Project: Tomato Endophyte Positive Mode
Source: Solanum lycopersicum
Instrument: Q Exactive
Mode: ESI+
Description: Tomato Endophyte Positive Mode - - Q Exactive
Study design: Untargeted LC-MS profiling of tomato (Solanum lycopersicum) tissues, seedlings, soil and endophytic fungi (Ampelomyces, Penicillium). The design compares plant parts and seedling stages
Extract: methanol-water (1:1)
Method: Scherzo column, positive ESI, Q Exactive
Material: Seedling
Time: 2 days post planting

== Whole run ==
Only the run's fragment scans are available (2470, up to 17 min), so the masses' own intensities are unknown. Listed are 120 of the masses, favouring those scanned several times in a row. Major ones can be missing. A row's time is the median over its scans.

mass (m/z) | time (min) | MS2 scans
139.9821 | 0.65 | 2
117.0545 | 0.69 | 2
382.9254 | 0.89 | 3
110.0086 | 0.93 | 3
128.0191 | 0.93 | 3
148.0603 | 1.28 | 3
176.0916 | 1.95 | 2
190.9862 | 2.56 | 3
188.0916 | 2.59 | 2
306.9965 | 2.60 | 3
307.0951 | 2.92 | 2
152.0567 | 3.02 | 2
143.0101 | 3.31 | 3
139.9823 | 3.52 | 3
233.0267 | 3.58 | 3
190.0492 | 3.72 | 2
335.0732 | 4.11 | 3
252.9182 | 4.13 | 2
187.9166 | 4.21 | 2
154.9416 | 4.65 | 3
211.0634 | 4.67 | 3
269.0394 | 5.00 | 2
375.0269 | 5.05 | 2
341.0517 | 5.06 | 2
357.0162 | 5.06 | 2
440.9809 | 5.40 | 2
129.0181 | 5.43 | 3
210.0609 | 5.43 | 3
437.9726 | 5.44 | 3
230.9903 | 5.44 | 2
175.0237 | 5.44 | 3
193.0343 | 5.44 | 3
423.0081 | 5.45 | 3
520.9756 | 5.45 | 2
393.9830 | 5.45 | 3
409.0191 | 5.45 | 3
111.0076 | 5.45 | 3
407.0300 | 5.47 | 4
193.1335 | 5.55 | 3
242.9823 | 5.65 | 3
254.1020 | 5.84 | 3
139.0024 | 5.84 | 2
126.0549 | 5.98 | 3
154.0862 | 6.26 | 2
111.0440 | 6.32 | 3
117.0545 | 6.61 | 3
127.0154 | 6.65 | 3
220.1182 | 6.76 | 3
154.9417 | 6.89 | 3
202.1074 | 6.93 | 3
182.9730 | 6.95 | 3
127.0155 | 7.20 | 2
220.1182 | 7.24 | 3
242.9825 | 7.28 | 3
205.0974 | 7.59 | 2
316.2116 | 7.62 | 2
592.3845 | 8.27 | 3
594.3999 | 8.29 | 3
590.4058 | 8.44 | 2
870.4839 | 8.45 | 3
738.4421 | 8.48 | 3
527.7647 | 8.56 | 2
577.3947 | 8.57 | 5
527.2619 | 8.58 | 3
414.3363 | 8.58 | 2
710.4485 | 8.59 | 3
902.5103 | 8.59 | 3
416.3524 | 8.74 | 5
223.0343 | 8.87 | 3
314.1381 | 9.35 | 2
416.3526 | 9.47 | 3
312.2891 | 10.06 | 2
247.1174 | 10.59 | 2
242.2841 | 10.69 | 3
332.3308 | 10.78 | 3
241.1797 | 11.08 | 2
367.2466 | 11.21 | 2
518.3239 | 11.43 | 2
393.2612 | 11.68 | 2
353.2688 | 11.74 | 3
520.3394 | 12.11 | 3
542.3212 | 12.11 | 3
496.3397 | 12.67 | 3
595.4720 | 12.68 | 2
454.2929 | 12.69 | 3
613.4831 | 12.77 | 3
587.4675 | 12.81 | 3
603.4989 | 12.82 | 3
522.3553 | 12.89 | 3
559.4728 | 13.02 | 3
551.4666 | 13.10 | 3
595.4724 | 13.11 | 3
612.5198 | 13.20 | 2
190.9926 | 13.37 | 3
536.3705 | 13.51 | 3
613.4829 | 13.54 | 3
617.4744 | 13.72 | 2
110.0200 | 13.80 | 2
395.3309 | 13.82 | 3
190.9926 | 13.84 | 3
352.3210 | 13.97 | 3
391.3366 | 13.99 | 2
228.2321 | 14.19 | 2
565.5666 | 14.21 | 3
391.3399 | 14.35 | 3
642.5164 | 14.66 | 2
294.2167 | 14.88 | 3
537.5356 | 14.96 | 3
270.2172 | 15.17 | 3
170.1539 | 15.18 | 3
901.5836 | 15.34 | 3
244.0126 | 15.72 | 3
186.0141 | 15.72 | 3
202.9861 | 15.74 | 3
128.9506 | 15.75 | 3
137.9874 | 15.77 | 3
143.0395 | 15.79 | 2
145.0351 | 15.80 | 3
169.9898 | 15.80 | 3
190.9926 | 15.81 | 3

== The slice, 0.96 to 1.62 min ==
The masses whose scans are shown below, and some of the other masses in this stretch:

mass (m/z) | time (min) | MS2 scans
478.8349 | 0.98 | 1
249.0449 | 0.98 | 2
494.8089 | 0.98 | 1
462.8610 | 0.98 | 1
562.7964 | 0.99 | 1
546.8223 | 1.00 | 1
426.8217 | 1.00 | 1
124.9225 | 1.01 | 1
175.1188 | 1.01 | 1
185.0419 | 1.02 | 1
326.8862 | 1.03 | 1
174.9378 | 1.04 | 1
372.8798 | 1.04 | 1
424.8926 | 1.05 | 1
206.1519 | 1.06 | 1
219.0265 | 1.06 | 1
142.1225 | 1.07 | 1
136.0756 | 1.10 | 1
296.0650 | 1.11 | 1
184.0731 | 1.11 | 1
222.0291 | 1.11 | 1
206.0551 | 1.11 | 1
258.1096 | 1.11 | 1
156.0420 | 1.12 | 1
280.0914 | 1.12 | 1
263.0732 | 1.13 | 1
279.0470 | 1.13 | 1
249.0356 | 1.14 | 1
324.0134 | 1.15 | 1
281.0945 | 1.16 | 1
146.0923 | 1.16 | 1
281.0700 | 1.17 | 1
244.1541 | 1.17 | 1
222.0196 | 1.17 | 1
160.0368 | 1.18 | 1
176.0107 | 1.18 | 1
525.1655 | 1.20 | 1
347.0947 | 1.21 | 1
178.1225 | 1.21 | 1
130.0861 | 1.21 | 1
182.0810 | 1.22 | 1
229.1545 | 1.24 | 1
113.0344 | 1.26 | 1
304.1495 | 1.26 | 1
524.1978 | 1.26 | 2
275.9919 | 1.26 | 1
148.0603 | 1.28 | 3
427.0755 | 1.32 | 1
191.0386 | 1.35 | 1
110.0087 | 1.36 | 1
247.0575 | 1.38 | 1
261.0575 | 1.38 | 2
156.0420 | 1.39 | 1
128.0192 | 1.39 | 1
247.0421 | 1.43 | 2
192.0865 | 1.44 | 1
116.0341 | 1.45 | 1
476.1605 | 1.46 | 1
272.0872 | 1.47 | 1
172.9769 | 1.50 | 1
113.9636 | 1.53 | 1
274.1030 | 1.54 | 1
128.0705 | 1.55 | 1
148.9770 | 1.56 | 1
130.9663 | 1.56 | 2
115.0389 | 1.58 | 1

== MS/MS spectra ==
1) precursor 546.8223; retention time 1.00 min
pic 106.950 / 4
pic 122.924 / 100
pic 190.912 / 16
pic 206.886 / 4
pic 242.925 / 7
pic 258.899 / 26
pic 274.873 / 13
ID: Likely inorganic or metal-containing ion.

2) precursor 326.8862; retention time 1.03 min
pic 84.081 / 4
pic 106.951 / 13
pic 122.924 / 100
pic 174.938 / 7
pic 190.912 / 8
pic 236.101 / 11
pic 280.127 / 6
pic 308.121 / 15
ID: Likely inorganic or metal-containing ion.

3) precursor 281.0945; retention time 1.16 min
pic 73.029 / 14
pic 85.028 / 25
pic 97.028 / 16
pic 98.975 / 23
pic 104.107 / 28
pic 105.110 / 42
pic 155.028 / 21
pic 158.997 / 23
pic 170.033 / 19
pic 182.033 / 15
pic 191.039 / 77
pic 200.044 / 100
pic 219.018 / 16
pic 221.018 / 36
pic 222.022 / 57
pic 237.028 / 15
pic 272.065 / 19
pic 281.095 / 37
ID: Ion formula probably C8H20NNaO6P+. The selected precursor is its M+1 isotope peak.

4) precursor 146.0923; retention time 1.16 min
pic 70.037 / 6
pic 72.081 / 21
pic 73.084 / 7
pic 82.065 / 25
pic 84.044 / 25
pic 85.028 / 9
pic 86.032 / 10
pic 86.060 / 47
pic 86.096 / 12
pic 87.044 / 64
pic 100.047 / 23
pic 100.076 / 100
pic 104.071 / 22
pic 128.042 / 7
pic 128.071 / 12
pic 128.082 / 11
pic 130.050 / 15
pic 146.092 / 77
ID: Composition C5H12N3O2+; not identified further.
Assigned peaks: 72.081 C4H10N+ (CH2N2O2 lost); 84.044 C4H6NO+ (CH6N2O lost); 85.028 C4H5O2+ (CH7N3 lost); 86.060 C4H8NO+ (CH4N2O lost); 87.044 C4H7O2+ (CH5N3 lost); 104.071 C4H10NO2+ (CH2N2 lost); 128.082 C5H10N3O+ (H2O lost); 146.092 C5H12N3O2+ (precursor)

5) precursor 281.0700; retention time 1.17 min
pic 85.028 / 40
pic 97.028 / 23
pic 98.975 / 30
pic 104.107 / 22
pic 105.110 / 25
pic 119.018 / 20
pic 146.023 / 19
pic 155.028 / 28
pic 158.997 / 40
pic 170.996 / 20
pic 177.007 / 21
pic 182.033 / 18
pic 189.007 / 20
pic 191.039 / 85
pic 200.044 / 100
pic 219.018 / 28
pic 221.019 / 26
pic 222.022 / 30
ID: Likely calcium adduct ion: CaC12H17O5+.

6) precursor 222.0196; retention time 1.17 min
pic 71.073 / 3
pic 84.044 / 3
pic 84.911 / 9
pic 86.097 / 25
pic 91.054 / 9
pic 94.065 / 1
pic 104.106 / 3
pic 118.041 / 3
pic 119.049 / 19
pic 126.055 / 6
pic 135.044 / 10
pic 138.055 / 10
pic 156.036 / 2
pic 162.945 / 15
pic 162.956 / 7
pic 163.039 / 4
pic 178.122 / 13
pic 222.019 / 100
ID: Ion formula probably C5H13KNO4S+. This scan alone may not settle the call.

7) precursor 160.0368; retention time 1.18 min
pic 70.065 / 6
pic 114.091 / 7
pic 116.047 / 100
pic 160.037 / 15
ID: C7H7NNaO2+; most likely C7H7NO2 as [M+Na]+. No structure assigned.
Assigned peaks: 116.047 C6H7NNa+ (CO2 lost); 160.037 C7H7NNaO2+ (precursor)
Chance of each structure for C7H7NO2 [M+Na]+: 12% 2-Pyridylacetic acid, O=C(O)Cc1ccccn1; 6% 6-methylpyridine-2-carboxylic acid, Cc1cccc(C(=O)O)n1; 82% something else

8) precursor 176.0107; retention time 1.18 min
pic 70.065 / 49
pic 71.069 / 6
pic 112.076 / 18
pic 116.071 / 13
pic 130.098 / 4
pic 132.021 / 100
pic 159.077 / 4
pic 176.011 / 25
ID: Comes out with scan 7, and the two masses fit one molecule, C7H7NO2, as [M+Na]+ there and [M+K]+ here. That would make the ion C7H7KNO2+.
Assigned peaks: 132.021 C6H7KN+ (CO2 lost); 176.011 C7H7KNO2+ (precursor)

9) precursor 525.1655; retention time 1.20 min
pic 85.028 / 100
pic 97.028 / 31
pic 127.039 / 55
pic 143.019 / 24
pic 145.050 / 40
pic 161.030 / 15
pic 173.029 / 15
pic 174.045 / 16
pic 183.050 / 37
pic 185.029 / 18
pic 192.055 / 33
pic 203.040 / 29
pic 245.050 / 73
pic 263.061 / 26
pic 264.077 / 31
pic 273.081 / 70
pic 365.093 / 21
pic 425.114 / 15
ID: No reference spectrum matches. No formula scored well. Small ions: 85.028 C4H5O2+.

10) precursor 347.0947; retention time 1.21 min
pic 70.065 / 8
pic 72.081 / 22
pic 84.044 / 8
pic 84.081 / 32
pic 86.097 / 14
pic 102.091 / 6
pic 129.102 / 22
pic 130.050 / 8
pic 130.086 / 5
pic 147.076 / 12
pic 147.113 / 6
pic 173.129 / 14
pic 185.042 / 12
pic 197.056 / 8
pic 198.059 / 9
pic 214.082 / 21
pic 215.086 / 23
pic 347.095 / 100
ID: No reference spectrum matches. Candidate ion formulas, none certain: C10H15N6O8+, score 0.15. Precursor loses C6H10O5 to 185.042. Small ions: 147.076 C5H11N2O3+, 130.050 C5H8NO3+, 86.097 C5H12N+, 84.081 C5H10N+, 84.044 C4H6NO+, 72.081 C4H10N+, 70.065 C4H8N+.

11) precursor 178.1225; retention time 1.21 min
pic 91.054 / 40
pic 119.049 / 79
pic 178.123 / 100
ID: Composition C11H16NO+; not identified further.
Assigned peaks: 91.054 C7H7+ (C4H9NO lost); 119.049 C8H7O+ (C3H9N lost); 178.123 C11H16NO+ (precursor)
Chance of each structure for C11H16NO [M]+: 28% trimethyl(phenacyl)azanium, C[N+](C)(C)CC(=O)c1ccccc1; 18% (2-formylphenyl)methyl-trimethylazanium, C[N+](C)(C)Cc1ccccc1C=O; 13% [(E)-2-(4-hydroxyphenyl)ethenyl]-trimethylazanium, C[N+](C)(C)C=Cc1ccc(O)cc1; 5% trimethyl-(4-methylbenzoyl)azanium, Cc1ccc(C(=O)[N+](C)(C)C)cc1; 36% something else

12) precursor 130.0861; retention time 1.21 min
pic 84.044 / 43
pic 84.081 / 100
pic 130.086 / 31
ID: [M+H]+ of C6H11NO2; best candidate, uncertain: Pipecolic acid, O=C(O)C1CCCCN1. Likely class: Carboxylic acids and derivatives.
Assigned peaks: 84.044 C4H6NO+ (C2H6O lost); 84.081 C5H10N+ (CH2O2 lost); 130.086 C6H12NO2+ (precursor)
Chance of each structure for C6H11NO2 [M+H]+: 70% Pipecolic acid, O=C(O)C1CCCCN1; 30% something else

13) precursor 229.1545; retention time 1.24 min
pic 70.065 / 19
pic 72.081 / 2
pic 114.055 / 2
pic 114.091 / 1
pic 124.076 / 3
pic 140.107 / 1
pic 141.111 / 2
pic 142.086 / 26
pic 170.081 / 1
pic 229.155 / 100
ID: [M]+ of C11H21N2O3; best candidate, uncertain: Tmap, CC(C(=O)N1CCCC1C(=O)[O-])[N+](C)(C)C. Likely class: Carboxylic acids and derivatives.
Assigned peaks: 70.065 C4H8N+; 72.081 C4H10N+; 114.055 C5H8NO2+; 114.091 C6H12NO+; 124.076 C7H10NO+; 140.107 C8H14NO+ (C3H7NO2 lost); 142.086 C7H12NO2+ (C4H9NO lost); 170.081 C8H12NO3+ (C3H9N lost); 229.155 C11H21N2O3+ (precursor)
Chance of each structure for C11H20N2O3 [M]+: 68% Tmap, CC(C(=O)N1CCCC1C(=O)[O-])[N+](C)(C)C; 32% something else

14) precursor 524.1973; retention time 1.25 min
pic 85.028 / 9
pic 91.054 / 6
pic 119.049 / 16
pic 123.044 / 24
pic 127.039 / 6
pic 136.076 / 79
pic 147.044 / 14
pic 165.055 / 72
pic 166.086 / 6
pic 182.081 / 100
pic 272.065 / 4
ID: Level 4: C21H34NO14+.
Assigned peaks: 85.028 C4H5O2+; 91.054 C7H7+; 119.049 C8H7O+; 123.044 C7H7O2+; 127.039 C6H7O3+; 147.044 C9H7O2+; 165.055 C9H9O3+; 166.086 C9H12NO2+; 182.081 C9H12NO3+

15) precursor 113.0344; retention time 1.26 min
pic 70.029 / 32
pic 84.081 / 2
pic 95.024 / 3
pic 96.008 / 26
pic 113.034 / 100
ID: Likely Uracil, O=c1cc[nH]c(=O)[nH]1 (C4H4N2O2, [M+H]+). Likely class: Diazines.
Assigned peaks: 70.029 C3H4NO+ (HNCO lost); 95.024 C4H3N2O+ (H2O lost); 96.008 C4H2NO2+ (NH3 lost); 113.034 C4H5N2O2+ (precursor)
Chance of each structure for C4H4N2O2 [M+H]+: 80% Uracil, O=c1cc[nH]c(=O)[nH]1; 20% something else

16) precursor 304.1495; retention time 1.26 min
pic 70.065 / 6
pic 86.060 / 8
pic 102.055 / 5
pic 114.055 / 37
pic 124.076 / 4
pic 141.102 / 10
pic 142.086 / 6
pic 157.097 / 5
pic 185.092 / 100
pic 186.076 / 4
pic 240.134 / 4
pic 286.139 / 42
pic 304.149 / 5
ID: Likely Nicotianamine, NC(CCNC(CCN1CCC1C(=O)O)C(=O)O)C(=O)O (C12H21N3O6, [M+H]+). Likely class: Carboxylic acids and derivatives.
Assigned peaks: 70.065 C4H8N+; 86.060 C4H8NO+; 102.055 C4H8NO2+; 114.055 C5H8NO2+ (piece *CN1CCC1C(=O)O); 124.076 C7H10NO+; 141.102 C7H13N2O+; 142.086 C7H12NO2+; 157.097 C7H13N2O2+; 185.092 C8H13N2O3+; 186.076 C8H12NO4+ (piece *C(CCN1CCC1C(=O)O)C(=O)O); 240.134 C11H18N3O3+ (CH2O2 + H2O lost); 286.139 C12H20N3O5+ (H2O lost); 304.149 C12H22N3O6+ (precursor)
Chance of each structure for C12H21N3O6 [M+H]+: 75% Nicotianamine, NC(CCNC(CCN1CCC1C(=O)O)C(=O)O)C(=O)O; 25% something else

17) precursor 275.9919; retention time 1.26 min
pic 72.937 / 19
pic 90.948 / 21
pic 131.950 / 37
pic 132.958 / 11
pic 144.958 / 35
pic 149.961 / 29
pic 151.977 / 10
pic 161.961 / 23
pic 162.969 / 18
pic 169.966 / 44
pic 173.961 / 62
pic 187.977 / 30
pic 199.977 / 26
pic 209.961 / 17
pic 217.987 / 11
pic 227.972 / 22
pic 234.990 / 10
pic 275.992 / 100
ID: Likely inorganic or metal-containing ion.

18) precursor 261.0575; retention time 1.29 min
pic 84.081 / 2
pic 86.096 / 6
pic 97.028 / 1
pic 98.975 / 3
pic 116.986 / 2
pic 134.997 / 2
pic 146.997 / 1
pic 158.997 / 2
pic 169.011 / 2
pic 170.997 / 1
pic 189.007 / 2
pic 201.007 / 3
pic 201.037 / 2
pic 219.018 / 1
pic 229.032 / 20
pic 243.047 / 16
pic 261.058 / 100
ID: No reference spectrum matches. No formula scored well. Precursor loses H2O to 243.047, CH4O to 229.032.

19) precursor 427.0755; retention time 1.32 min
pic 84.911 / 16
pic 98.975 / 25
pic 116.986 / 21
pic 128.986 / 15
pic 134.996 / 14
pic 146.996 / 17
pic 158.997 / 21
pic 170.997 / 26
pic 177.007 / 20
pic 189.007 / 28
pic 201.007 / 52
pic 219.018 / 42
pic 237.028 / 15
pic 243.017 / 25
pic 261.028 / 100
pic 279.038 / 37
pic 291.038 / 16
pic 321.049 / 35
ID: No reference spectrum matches. Candidate ion formulas, none certain: C11H25O13P2+, score 0.13.

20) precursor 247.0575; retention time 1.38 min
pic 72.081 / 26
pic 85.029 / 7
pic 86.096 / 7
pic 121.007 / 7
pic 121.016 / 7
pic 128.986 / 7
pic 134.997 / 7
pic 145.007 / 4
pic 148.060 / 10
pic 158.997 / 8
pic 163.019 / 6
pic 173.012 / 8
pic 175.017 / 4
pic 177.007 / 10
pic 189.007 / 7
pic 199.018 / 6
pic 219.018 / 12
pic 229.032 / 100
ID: Ion formula probably C11H12NaO5+. Another ion of the same compound would help confirm this.

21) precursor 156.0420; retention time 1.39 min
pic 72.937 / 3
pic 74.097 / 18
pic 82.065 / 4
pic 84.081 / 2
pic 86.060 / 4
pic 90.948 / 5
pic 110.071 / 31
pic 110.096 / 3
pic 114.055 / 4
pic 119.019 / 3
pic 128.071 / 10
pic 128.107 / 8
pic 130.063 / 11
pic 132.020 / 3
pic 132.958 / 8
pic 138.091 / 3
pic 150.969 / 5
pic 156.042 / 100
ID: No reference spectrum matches. No formula scored well.

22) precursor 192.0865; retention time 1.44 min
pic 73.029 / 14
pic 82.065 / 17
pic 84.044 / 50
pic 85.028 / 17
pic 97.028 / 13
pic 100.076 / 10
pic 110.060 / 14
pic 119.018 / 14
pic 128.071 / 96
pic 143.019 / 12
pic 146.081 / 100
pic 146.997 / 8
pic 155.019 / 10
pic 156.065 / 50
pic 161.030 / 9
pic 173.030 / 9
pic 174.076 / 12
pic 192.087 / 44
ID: [M+H]+ of C7H13NO5; best candidate, uncertain: 2-(2-hydroxyethylamino)pentanedioic acid, O=C(O)CCC(NCCO)C(=O)O. Likely class: Carboxylic acids and derivatives.
Assigned peaks: 73.029 C3H5O2+; 82.065 C5H8N+; 84.044 C4H6NO+; 85.028 C4H5O2+; 97.028 C5H5O2+; 100.076 C5H10NO+ (C2H4O4 lost); 110.060 C6H8NO+; 128.071 C6H10NO2+ (CH2O2 + H2O lost); 146.081 C6H12NO3+ (CH2O2 lost); 156.065 C7H10NO3+ (2 H2O lost); 174.076 C7H12NO4+ (H2O lost); 192.087 C7H14NO5+ (precursor)
Chance of each structure for C7H13NO5 [M+H]+: 63% 2-(2-hydroxyethylamino)pentanedioic acid, O=C(O)CCC(NCCO)C(=O)O; 3% CC(C(O)O)N1CC(O)C1C(=O)O (in silico); 34% something else

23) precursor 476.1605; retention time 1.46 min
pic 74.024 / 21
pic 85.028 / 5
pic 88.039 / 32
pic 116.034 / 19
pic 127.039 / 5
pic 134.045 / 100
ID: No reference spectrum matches. No formula scored well. Small ions: 116.034 C4H6NO3+, 88.039 C3H6NO2+, 85.028 C4H5O2+, 74.024 C2H4NO2+.

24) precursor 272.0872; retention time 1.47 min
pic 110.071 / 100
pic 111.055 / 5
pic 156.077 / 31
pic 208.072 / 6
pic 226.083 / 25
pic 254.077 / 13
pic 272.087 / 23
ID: Tentatively O=C(CC(O)C(=O)O)NC(Cc1cnc[nH]1)C(=O)O or a related isomer (C10H13N3O6, [M+H]+). Likely class: Carboxylic acids and derivatives.
Assigned peaks: 110.071 C5H8N3+; 111.055 C5H7N2O+; 156.077 C6H10N3O2+; 208.072 C9H10N3O3+ (CH2O2 + H2O lost); 226.083 C9H12N3O4+ (CH2O2 lost); 254.077 C10H12N3O5+ (H2O lost); 272.087 C10H14N3O6+ (precursor)
Chance of each structure for C10H13N3O6 [M+H]+: 36% O=C(CC(O)C(=O)O)NC(Cc1cnc[nH]1)C(=O)O; 10% O=C(O)CC(O)C(=O)NC(Cc1cnc[nH]1)C(=O)O (in silico); 54% something else

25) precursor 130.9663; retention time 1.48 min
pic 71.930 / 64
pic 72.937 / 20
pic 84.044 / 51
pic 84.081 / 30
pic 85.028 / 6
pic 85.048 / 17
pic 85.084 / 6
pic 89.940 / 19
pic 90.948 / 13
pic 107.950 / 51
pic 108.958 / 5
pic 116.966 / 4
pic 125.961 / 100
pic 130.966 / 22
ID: Likely inorganic or metal-containing ion.

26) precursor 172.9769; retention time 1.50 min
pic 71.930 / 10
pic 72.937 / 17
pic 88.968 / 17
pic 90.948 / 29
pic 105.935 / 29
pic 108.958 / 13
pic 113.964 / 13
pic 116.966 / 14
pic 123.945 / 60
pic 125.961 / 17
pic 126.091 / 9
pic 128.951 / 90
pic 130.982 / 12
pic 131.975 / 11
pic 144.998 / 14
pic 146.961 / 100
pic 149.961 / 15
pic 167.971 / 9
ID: Likely inorganic or metal-containing ion.

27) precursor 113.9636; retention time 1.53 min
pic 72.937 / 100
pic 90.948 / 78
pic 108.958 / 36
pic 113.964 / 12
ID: Likely iron adduct ion: FeC2H4NO+.

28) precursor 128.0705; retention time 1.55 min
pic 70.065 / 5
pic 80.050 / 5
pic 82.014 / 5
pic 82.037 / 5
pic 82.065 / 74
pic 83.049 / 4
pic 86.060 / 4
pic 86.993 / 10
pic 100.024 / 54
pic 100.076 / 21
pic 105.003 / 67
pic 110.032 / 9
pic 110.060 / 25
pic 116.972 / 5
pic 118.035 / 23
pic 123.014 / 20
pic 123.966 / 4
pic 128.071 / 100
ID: Composition C6H10NO2+; not identified further.

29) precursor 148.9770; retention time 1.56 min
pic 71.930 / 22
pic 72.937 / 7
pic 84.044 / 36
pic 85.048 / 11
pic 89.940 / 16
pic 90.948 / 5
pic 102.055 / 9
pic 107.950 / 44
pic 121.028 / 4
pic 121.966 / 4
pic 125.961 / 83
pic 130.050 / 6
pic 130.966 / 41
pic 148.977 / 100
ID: Likely iron adduct ion: FeC2H7NO3+.

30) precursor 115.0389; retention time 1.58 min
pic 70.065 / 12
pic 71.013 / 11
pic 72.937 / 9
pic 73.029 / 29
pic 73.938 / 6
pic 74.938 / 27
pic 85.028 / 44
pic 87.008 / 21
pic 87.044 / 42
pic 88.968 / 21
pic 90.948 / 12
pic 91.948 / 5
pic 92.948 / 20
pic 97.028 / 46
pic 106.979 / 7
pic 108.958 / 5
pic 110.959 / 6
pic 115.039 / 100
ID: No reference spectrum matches. No formula scored well. Precursor loses H2O to 97.028, CO to 87.044, CH2O to 85.028, C2H2O to 73.029. Small ions: 87.044 C4H7O2+, 87.008 C3H3O3+, 85.028 C4H5O2+, 73.029 C3H5O2+, 71.013 C3H3O2+.

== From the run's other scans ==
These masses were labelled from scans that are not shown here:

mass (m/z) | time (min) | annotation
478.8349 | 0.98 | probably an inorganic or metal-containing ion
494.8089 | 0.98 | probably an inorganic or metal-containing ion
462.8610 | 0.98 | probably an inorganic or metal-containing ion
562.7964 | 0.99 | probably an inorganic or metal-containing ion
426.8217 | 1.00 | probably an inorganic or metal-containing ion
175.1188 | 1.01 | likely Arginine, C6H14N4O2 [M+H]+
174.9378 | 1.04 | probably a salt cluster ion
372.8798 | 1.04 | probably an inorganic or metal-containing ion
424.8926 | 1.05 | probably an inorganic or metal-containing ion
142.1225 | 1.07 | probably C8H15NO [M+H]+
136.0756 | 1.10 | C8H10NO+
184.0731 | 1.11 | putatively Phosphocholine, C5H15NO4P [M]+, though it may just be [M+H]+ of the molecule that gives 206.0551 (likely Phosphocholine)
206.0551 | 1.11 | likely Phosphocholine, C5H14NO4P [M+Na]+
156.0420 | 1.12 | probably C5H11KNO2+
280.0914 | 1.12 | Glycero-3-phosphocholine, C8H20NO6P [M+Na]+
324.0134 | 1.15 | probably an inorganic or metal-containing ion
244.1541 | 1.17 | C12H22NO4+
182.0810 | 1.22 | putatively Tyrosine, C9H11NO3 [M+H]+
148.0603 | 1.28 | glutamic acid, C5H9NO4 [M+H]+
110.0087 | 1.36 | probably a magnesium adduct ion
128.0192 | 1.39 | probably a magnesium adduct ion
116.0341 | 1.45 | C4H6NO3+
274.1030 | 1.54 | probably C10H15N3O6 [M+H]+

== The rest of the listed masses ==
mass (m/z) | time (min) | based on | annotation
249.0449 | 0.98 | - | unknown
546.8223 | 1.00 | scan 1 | probably an inorganic or metal-containing ion
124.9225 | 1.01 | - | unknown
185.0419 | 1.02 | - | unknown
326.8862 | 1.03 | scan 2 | probably an inorganic or metal-containing ion
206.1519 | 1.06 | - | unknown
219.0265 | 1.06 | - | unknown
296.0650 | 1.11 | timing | probably [M+K]+ of the molecule that gives 280.0914 (Glycero-3-phosphocholine)
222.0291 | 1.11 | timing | probably [M+K]+ of the molecule that gives 206.0551 (likely Phosphocholine)
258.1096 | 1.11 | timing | probably [M+H]+ of the molecule that gives 280.0914 (Glycero-3-phosphocholine)
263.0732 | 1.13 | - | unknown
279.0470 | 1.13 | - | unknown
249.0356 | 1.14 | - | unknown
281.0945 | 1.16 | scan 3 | perhaps an isotope peak of C8H20NNaO6P+
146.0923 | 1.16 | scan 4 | C5H12N3O2+
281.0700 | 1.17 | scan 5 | probably a calcium adduct ion
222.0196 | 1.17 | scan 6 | tentatively C5H13KNO4S+
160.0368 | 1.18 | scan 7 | probably C7H7NO2 [M+Na]+
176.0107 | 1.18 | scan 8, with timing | probably [M+K]+ of the molecule that gives 160.0368 (C7H7NO2)
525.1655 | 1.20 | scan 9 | unknown
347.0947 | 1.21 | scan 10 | unknown
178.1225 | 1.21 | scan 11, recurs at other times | C11H16NO+ (perhaps background, or a peak's tail)
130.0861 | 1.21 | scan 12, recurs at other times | tentatively Pipecolic acid, C6H11NO2 [M+H]+ (perhaps background, or a peak's tail)
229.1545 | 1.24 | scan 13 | tentatively Tmap, C11H21N2O3 [M]+
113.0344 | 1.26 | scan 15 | likely Uracil, C4H4N2O2 [M+H]+
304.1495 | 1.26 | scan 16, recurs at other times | likely Nicotianamine, C12H21N3O6 [M+H]+ (perhaps background, or a peak's tail)
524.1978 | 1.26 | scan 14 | C21H34NO14+
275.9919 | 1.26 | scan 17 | probably an inorganic or metal-containing ion
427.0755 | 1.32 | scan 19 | unknown
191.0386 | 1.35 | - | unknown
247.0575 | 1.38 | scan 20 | tentatively C11H12NaO5+
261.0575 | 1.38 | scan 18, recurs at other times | unknown (perhaps background, or a peak's tail)
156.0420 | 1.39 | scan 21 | unknown
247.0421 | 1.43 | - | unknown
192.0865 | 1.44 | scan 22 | tentatively 2-(2-hydroxyethylamino)pentanedioic acid, C7H13NO5 [M+H]+
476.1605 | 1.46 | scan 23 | unknown
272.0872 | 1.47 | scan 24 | tentatively O=C(CC(O)C(=O)O)NC(Cc1cnc[nH]1)C(=O)O or an isomer, C10H13N3O6 [M+H]+
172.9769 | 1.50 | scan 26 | probably an inorganic or metal-containing ion
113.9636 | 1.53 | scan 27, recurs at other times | probably an iron adduct ion (perhaps background, or a peak's tail)
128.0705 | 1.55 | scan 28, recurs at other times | probably C6H10NO2+ (perhaps background, or a peak's tail)
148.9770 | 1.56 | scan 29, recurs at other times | probably an iron adduct ion (perhaps background, or a peak's tail)
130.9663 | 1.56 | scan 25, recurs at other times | probably an inorganic or metal-containing ion (perhaps background, or a peak's tail)
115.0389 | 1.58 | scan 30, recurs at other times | unknown (perhaps background, or a peak's tail)

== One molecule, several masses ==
- At 1.11 min, 2 masses probably come from one molecule, likely Phosphocholine (C5H14NO4P): 206.0551 [M+Na]+ and 222.0291 [M+K]+.
- At 1.12 min, 3 masses probably come from one molecule, Glycero-3-phosphocholine (C8H20NO6P): 280.0914 [M+Na]+, 258.1096 [M+H]+ and 296.0650 [M+K]+.
- At 1.18 min, 2 masses probably come from one molecule, C7H7NO2: 160.0368 [M+Na]+ and 176.0107 [M+K]+.